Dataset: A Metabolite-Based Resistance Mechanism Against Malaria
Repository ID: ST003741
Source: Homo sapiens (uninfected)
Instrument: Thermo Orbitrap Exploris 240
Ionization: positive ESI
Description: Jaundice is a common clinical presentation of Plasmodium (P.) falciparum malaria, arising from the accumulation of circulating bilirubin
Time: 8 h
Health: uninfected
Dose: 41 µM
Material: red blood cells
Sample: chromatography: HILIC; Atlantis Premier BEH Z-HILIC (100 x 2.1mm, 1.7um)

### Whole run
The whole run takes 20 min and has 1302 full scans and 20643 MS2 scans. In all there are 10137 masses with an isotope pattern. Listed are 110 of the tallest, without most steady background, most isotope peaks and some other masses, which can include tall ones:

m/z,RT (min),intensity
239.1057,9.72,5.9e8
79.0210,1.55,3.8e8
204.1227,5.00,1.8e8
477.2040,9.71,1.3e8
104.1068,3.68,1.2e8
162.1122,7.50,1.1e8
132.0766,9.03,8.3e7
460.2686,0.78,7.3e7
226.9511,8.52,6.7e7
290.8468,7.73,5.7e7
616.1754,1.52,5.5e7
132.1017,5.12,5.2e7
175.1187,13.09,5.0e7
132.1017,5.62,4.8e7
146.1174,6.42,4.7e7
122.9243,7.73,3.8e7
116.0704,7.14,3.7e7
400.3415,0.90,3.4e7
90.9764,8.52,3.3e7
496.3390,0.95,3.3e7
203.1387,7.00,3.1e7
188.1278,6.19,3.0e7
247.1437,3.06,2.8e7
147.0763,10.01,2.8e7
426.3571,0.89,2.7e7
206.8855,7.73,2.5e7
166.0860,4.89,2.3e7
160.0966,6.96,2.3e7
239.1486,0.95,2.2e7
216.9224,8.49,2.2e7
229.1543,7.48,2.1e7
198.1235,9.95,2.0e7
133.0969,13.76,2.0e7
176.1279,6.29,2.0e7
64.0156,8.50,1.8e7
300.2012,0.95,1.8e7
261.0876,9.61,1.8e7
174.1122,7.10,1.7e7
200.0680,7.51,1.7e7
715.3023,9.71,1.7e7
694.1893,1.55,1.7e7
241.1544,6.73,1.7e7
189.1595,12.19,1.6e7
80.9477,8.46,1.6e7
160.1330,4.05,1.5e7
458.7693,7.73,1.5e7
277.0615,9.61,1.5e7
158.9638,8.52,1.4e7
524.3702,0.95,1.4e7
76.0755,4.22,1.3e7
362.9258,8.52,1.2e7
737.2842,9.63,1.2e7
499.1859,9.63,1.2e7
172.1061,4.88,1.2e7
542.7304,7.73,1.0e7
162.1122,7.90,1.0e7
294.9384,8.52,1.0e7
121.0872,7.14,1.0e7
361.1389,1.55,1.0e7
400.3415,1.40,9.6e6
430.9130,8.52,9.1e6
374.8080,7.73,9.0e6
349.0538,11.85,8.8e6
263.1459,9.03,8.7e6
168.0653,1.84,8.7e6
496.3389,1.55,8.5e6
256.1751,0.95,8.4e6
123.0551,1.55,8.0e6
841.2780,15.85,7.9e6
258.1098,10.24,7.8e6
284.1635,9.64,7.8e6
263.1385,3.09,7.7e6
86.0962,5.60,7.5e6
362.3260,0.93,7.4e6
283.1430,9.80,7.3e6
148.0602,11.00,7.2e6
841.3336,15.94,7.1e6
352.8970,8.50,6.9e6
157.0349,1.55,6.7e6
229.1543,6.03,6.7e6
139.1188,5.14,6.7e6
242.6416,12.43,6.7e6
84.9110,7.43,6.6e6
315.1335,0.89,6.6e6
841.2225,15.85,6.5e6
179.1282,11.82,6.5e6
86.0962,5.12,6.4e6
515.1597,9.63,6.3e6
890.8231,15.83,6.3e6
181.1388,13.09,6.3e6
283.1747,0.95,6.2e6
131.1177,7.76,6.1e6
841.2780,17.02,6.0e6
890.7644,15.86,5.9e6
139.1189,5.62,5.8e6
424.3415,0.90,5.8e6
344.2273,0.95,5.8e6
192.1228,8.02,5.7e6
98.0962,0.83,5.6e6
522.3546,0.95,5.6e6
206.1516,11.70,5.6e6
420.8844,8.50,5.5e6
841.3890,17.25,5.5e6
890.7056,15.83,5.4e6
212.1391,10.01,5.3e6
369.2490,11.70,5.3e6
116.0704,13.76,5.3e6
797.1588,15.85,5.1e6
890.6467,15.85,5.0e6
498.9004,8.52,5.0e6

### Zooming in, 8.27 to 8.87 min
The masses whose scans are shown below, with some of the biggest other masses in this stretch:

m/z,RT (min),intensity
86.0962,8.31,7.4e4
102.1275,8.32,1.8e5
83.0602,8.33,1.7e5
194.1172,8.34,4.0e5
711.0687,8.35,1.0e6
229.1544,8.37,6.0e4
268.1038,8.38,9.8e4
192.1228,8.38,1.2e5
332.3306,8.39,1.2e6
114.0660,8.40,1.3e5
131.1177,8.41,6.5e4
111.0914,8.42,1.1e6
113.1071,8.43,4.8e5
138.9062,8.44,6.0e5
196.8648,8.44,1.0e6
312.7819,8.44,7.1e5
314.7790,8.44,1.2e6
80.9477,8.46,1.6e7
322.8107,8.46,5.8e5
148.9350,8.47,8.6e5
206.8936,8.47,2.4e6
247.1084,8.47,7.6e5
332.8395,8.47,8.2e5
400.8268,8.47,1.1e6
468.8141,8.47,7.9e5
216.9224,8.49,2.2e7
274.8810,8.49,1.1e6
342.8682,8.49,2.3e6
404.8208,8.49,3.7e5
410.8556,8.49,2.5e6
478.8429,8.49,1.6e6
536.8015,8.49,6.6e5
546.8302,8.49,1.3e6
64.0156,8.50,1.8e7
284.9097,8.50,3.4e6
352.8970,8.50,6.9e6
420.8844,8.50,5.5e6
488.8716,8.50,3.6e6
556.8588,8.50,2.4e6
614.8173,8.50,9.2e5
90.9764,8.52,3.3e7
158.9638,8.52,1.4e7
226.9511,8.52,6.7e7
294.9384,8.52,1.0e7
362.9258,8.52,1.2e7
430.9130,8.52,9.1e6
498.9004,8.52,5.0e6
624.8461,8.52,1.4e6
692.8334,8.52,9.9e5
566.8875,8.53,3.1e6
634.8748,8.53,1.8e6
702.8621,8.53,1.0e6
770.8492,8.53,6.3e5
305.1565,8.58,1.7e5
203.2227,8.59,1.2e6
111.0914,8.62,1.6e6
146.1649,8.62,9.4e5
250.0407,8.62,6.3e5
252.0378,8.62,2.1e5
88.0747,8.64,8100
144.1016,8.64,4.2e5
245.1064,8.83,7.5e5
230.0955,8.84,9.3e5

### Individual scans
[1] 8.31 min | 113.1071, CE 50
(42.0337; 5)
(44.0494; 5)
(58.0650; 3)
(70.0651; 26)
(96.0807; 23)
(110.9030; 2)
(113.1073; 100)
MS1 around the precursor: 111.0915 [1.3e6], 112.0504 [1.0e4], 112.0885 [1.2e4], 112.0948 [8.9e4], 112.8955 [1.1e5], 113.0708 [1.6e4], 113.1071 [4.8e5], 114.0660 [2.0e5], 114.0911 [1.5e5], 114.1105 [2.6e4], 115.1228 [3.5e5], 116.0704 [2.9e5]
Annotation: Composition C6H13N2+; not identified further. (p = 1.00).
Peak formulas, by exact mass: 113.1073: C6H13N2+ (precursor); 96.0807: C6H10N+ (NH3 lost); 70.0651: C4H8N+ (C2H5N lost); 58.0650: C3H8N+ (C3H5N lost); 44.0494: C2H6N+ (C4H7N lost); 42.0337: C2H4N+ (C4H9N lost)

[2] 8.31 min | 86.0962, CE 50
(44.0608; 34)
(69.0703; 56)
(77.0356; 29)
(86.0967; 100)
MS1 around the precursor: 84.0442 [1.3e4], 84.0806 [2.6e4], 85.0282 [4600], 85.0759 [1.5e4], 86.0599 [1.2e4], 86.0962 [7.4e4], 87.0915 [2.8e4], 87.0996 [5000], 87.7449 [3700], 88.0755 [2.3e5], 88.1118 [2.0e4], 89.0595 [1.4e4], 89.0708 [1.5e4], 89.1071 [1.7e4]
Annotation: Composition C5H12N+; not identified further. Possibly formed in the source.

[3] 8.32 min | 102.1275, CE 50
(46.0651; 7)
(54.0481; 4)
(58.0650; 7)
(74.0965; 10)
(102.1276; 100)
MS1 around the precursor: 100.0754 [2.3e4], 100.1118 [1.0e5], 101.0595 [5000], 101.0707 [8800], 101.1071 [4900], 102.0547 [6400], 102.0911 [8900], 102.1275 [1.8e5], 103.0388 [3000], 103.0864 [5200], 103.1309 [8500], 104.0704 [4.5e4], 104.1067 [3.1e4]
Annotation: Likely Triethylamine, CCN(CC)CC (C6H15N, [M+H]+). (p = 0.71). Class: Organonitrogen compounds.
Peak formulas, by exact mass: 102.1276: C6H16N+ (precursor); 74.0965: C4H12N+ (C2H4 lost); 58.0650: C3H8N+ (C3H8 lost); 46.0651: C2H8N+ (C4H8 lost)
Possible structures for C6H15N [M+H]+ (probability): Triethylamine, CCN(CC)CC (71%); something else (29%)

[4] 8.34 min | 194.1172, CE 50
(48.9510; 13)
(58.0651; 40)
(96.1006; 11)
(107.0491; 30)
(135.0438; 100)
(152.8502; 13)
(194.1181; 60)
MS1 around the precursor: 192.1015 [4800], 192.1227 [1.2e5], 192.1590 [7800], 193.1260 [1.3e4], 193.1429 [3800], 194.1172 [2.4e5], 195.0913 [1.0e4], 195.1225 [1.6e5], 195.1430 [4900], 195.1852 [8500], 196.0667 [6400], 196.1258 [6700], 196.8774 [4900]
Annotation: Mass differences fit C3H9N to 135.0438. Small ions: 107.0491 C7H7O+, 58.0651 C3H8N+.

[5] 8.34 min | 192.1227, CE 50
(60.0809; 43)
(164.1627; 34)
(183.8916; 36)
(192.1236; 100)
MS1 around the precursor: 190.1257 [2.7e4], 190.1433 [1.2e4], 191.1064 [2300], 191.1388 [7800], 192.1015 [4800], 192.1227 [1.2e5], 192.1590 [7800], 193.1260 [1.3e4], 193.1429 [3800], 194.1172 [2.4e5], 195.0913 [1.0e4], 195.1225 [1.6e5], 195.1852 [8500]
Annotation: Best ion formula, uncertain: C8H18NO4+.

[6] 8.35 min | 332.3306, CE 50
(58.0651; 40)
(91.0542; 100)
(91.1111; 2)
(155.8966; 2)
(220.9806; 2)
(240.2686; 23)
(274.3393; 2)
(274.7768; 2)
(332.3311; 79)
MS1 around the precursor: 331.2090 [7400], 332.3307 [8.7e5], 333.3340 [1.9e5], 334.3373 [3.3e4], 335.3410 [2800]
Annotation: Composition C23H42N+; not identified further. (p = 1.00). Class: Benzene and substituted derivatives.
Peak formulas, by exact mass: 332.3311: C23H42N+ (precursor); 240.2686: C16H34N+ (C7H8 lost); 91.0542: C7H7+; 58.0651: C3H8N+

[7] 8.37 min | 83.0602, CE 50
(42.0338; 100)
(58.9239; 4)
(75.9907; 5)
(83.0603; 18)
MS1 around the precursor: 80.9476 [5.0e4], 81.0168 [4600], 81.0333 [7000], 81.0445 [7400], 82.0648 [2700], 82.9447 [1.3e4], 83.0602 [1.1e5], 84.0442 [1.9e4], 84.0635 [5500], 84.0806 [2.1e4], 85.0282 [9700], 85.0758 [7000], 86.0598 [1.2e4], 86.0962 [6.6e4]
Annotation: Composition C4H7N2+; not identified further. (p = 1.00).
Peak formulas, by exact mass: 83.0603: C4H7N2+ (precursor); 42.0338: C2H4N+ (C2H3N lost)

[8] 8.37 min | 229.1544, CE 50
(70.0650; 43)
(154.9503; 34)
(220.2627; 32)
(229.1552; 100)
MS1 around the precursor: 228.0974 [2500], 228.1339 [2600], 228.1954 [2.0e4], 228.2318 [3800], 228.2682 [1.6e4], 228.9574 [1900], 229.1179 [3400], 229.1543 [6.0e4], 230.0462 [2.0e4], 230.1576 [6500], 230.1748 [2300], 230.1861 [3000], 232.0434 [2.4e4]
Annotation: Composition C11H21N2O3+; not identified further. A better scan would help confirm this.

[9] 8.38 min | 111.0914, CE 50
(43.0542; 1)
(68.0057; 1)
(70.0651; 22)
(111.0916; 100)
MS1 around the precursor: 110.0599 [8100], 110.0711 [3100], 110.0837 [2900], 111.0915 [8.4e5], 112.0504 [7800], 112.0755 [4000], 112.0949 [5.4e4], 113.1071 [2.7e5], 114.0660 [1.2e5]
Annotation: Composition C6H11N2+; not identified further. (p = 0.99).
Peak formulas, by exact mass: 111.0916: C6H11N2+ (precursor); 70.0651: C4H8N+ (C2H3N lost); 43.0542: C3H7+ (C3H4N2 lost)

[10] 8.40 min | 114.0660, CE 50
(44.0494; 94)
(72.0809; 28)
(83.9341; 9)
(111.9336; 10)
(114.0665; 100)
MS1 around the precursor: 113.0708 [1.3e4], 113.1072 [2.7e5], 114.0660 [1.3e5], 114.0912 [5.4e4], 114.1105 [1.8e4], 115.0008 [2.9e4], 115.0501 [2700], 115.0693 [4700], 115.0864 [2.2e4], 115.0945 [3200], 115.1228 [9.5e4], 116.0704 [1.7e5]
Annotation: Ion C4H8N3O+, likely [M+H]+ of C4H7N3O; structure open. (p = 0.83).
Peak formulas, by exact mass: 114.0665: C4H8N3O+ (precursor); 44.0494: C2H6N+ (C2H2N2O lost)
Possible structures for C4H7N3O [M+H]+ (probability): Creatinine, CN1CC(=O)NC1=N (34%); something else (66%)

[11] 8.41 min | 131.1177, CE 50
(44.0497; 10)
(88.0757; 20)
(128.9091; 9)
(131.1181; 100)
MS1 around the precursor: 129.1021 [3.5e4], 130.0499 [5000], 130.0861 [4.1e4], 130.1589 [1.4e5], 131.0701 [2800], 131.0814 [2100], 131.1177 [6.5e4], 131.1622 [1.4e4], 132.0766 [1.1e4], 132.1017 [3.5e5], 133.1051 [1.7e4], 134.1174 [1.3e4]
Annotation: Ion C6H15N2O+, likely [M+H]+ of C6H14N2O; structure open. (p = 0.78).
Peak formulas, by exact mass: 131.1181: C6H15N2O+ (precursor); 88.0757: C4H10NO+ (C2H5N lost); 44.0497: C2H6N+ (C4H9NO lost)

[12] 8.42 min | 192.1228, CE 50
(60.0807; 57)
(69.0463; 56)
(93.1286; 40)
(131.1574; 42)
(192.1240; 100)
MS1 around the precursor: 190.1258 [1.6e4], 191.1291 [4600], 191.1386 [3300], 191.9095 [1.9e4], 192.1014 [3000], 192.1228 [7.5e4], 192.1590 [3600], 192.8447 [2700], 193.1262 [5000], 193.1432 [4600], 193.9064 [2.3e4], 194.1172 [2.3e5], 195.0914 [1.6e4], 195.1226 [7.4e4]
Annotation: Best ion formula, uncertain: C8H18NO4+.

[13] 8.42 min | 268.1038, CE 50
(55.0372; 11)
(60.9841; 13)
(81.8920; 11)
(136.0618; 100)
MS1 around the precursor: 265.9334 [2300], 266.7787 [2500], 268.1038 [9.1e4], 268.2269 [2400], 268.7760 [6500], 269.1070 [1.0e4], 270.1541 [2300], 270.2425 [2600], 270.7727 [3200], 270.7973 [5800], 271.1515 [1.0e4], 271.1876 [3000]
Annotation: Best ion formula, uncertain: C10H14N5O4+. (p = 0.88).
Peak formulas, by exact mass: 136.0618: C5H6N5+
Possible structures for C10H13N5O4 [M+H]+ (probability): 2-(hydroxymethyl)-5-(2-imino-1H-purin-9-yl)oxolane-3,4-diol, N=c1nc2c(c[nH]1)ncn2C1OC(CO)C(O)C1O (16%); Adenosine, Nc1ncnc2c1ncn2C1OC(CO)C(O)C1O (5%); 2-(6-aminopurin-9-yl)oxane-3,4,5-triol, Nc1ncnc2c1ncn2C1OCC(O)C(O)C1O (4%); something else (75%)

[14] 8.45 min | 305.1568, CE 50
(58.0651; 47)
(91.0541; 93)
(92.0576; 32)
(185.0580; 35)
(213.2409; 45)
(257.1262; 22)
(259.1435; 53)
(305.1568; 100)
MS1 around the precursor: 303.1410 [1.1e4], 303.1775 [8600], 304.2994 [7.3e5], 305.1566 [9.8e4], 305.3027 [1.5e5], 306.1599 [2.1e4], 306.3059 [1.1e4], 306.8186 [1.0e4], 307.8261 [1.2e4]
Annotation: Small ions: 91.0541 C7H7+, 58.0651 C3H8N+. Often a marker: 91.0541 (benzyl or tropylium); isomers are possible. The spectrum may be mixed.

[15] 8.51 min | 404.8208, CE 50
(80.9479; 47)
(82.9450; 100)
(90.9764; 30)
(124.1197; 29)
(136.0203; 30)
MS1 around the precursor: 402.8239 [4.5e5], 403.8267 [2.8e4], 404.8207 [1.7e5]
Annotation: Reads as inorganic or metal-containing ion. (p = 0.65)

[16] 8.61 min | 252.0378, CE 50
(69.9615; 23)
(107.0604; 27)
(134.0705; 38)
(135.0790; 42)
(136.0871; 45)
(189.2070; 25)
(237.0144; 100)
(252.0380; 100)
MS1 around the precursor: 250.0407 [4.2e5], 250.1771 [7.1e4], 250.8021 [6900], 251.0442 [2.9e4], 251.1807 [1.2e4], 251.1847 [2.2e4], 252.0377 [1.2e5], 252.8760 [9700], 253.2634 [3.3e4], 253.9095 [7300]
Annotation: Unassigned.

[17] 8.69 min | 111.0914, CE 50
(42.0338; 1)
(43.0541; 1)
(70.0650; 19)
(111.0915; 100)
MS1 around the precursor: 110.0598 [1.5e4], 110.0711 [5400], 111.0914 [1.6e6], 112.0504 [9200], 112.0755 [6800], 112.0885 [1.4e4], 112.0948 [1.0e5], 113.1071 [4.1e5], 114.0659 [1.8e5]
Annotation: Composition C6H11N2+; not identified further. (p = 0.99).
Peak formulas, by exact mass: 111.0915: C6H11N2+ (precursor); 70.0650: C4H8N+ (C2H3N lost); 42.0338: C2H4N+ (C4H7N lost)

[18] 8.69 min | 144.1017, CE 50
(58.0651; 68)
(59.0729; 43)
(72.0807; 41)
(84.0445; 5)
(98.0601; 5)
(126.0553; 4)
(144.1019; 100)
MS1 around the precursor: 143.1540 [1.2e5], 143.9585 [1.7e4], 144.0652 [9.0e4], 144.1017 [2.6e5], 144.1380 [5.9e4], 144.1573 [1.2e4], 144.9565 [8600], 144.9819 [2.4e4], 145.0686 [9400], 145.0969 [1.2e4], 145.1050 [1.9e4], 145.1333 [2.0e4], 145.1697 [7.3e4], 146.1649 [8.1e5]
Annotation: Composition C7H14NO2+; not identified further. (p = 1.00).
Peak formulas, by exact mass: 144.1019: C7H14NO2+ (precursor); 98.0601: C5H8NO+ (C2H6O lost); 84.0445: C4H6NO+ (C3H8O lost); 72.0807: C4H10N+ (C3H4O2 lost); 58.0651: C3H8N+ (C4H6O2 lost)

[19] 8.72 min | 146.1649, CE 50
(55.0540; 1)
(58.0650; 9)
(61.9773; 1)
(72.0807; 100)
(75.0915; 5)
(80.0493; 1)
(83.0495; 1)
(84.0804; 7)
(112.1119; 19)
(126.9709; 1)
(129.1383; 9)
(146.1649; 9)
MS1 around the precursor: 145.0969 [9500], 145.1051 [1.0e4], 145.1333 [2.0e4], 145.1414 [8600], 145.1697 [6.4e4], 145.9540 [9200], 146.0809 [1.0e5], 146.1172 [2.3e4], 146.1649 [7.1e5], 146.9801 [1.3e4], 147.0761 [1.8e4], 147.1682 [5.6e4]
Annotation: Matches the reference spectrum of spermidine. Formula C7H19N3, ion [M+H]+, structure NCCCCNCCCN. Compound class: Organic nitrogen compounds / Organonitrogen compounds.
Peak formulas, by exact mass: 146.1649: C7H20N3+ (precursor); 129.1383: C7H17N2+ (NH3 lost); 75.0915: C3H11N2+ (C4H9N lost); 72.0807: C4H10N+ (piece *CCCCN); 58.0650: C3H8N+ (C4H12N2 lost); 55.0540: C4H7+

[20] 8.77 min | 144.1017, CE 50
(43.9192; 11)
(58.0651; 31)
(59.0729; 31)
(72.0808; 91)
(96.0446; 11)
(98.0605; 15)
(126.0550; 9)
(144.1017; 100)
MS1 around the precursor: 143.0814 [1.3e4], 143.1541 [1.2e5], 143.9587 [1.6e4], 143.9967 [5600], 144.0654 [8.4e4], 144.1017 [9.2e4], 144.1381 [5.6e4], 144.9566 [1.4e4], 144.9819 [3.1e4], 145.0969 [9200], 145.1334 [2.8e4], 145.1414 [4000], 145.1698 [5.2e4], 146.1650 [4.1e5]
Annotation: Composition C7H14NO2+; not identified further. (p = 1.00).
Peak formulas, by exact mass: 144.1017: C7H14NO2+ (precursor); 98.0605: C5H8NO+ (C2H6O lost); 96.0446: C5H6NO+; 72.0808: C4H10N+ (C3H4O2 lost); 58.0651: C3H8N+ (C4H6O2 lost)
Possible structures for C7H14NO2 [M]+ (probability): trimethyl-(2-oxooxolan-3-yl)azanium, C[N+](C)(C)C1CCOC1=O (15%); trimethyl(prop-2-enoyloxymethyl)azanium, C=CC(=O)OC[N+](C)(C)C (4%); (2-ethenoxy-2-oxoethyl)-trimethylazanium, C=COC(=O)C[N+](C)(C)C (4%); something else (77%)

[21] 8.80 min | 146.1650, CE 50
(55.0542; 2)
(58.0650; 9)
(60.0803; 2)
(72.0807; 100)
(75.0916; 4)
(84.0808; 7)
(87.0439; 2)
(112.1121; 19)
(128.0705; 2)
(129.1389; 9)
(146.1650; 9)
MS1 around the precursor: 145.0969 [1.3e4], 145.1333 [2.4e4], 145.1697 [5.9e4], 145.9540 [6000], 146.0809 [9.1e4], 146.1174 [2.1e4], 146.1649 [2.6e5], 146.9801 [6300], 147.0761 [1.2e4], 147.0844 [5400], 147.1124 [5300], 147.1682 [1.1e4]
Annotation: spermidine, C7H19N3, [M+H]+, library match (level 2). SMILES NCCCCNCCCN. Belongs to Organonitrogen compounds.
Peak formulas, by exact mass: 146.1650: C7H20N3+ (precursor); 129.1389: C7H17N2+ (NH3 lost); 75.0916: C3H11N2+ (C4H9N lost); 72.0807: C4H10N+ (piece *CCCCN); 58.0650: C3H8N+ (C4H12N2 lost); 55.0542: C4H7+

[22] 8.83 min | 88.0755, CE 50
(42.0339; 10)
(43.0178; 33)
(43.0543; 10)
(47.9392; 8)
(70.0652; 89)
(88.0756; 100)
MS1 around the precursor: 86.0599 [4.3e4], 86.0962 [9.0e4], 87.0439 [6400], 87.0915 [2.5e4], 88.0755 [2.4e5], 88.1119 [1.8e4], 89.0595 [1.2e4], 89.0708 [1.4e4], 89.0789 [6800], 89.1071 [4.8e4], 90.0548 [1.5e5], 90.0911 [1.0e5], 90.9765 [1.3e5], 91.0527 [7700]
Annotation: Composition C4H10NO+; not identified further. (p = 1.00).
Peak formulas, by exact mass: 88.0756: C4H10NO+ (precursor); 70.0652: C4H8N+ (H2O lost); 43.0543: C3H7+ (CH3NO lost); 43.0178: C2H3O+ (C2H7N lost); 42.0339: C2H4N+ (C2H6O lost)

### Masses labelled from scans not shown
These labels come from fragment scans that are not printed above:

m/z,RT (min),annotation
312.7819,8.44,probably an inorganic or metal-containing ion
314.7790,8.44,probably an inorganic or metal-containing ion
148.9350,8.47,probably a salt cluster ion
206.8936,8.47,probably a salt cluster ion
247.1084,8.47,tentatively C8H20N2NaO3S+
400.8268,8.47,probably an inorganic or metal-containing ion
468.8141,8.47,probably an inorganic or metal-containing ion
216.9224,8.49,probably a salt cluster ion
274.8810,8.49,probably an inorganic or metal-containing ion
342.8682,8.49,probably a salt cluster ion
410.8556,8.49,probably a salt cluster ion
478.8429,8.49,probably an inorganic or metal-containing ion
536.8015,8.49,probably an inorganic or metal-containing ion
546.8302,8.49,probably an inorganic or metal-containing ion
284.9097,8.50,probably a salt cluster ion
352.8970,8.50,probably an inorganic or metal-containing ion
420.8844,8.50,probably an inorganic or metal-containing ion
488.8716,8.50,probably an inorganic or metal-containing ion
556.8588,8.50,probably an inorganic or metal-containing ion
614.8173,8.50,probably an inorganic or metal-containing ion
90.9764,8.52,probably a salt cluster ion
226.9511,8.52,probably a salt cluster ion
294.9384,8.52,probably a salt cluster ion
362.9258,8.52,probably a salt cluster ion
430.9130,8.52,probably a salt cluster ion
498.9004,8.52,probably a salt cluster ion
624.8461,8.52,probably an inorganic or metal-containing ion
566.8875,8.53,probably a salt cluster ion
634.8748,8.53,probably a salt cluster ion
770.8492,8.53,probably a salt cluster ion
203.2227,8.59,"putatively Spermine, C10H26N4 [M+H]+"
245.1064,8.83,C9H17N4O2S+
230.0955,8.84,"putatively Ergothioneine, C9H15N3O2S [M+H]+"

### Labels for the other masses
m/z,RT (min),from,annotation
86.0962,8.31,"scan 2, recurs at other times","probably C5H12N+ (perhaps background, or a peak's tail)"
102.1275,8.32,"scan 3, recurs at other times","likely Triethylamine, C6H15N [M+H]+, usually a lab contaminant (perhaps background, or a peak's tail)"
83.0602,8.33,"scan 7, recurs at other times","C4H7N2+ (perhaps background, or a peak's tail)"
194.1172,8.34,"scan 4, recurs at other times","not assigned (perhaps background, or a peak's tail)"
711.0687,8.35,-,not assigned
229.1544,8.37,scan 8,probably C11H21N2O3+
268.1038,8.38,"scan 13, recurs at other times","tentatively C10H14N5O4+ (perhaps background, or a peak's tail)"
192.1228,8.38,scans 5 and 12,tentatively C8H18NO4+
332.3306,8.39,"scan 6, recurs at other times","C23H42N+ (perhaps background, or a peak's tail)"
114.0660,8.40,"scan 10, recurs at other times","probably C4H7N3O [M+H]+ (perhaps background, or a peak's tail)"
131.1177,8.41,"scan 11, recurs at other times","probably C6H14N2O [M+H]+ (perhaps background, or a peak's tail)"
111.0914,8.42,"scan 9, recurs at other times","C6H11N2+ (perhaps background, or a peak's tail)"
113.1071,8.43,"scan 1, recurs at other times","C6H13N2+ (perhaps background, or a peak's tail)"
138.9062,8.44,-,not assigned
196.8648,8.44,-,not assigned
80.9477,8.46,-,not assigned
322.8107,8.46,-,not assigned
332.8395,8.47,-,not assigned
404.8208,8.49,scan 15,probably an inorganic or metal-containing ion
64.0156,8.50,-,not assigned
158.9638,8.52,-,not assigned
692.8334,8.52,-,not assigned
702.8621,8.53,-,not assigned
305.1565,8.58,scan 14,not assigned
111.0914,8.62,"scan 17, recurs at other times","C6H11N2+ (perhaps background, or a peak's tail)"
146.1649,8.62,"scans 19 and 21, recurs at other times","putatively spermidine, C7H19N3 [M+H]+ (perhaps background, or a peak's tail)"
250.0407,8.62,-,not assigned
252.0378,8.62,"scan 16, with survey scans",probably an isotope peak of 250.0407
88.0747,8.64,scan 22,C4H10NO+
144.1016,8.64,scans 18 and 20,C7H14NO2+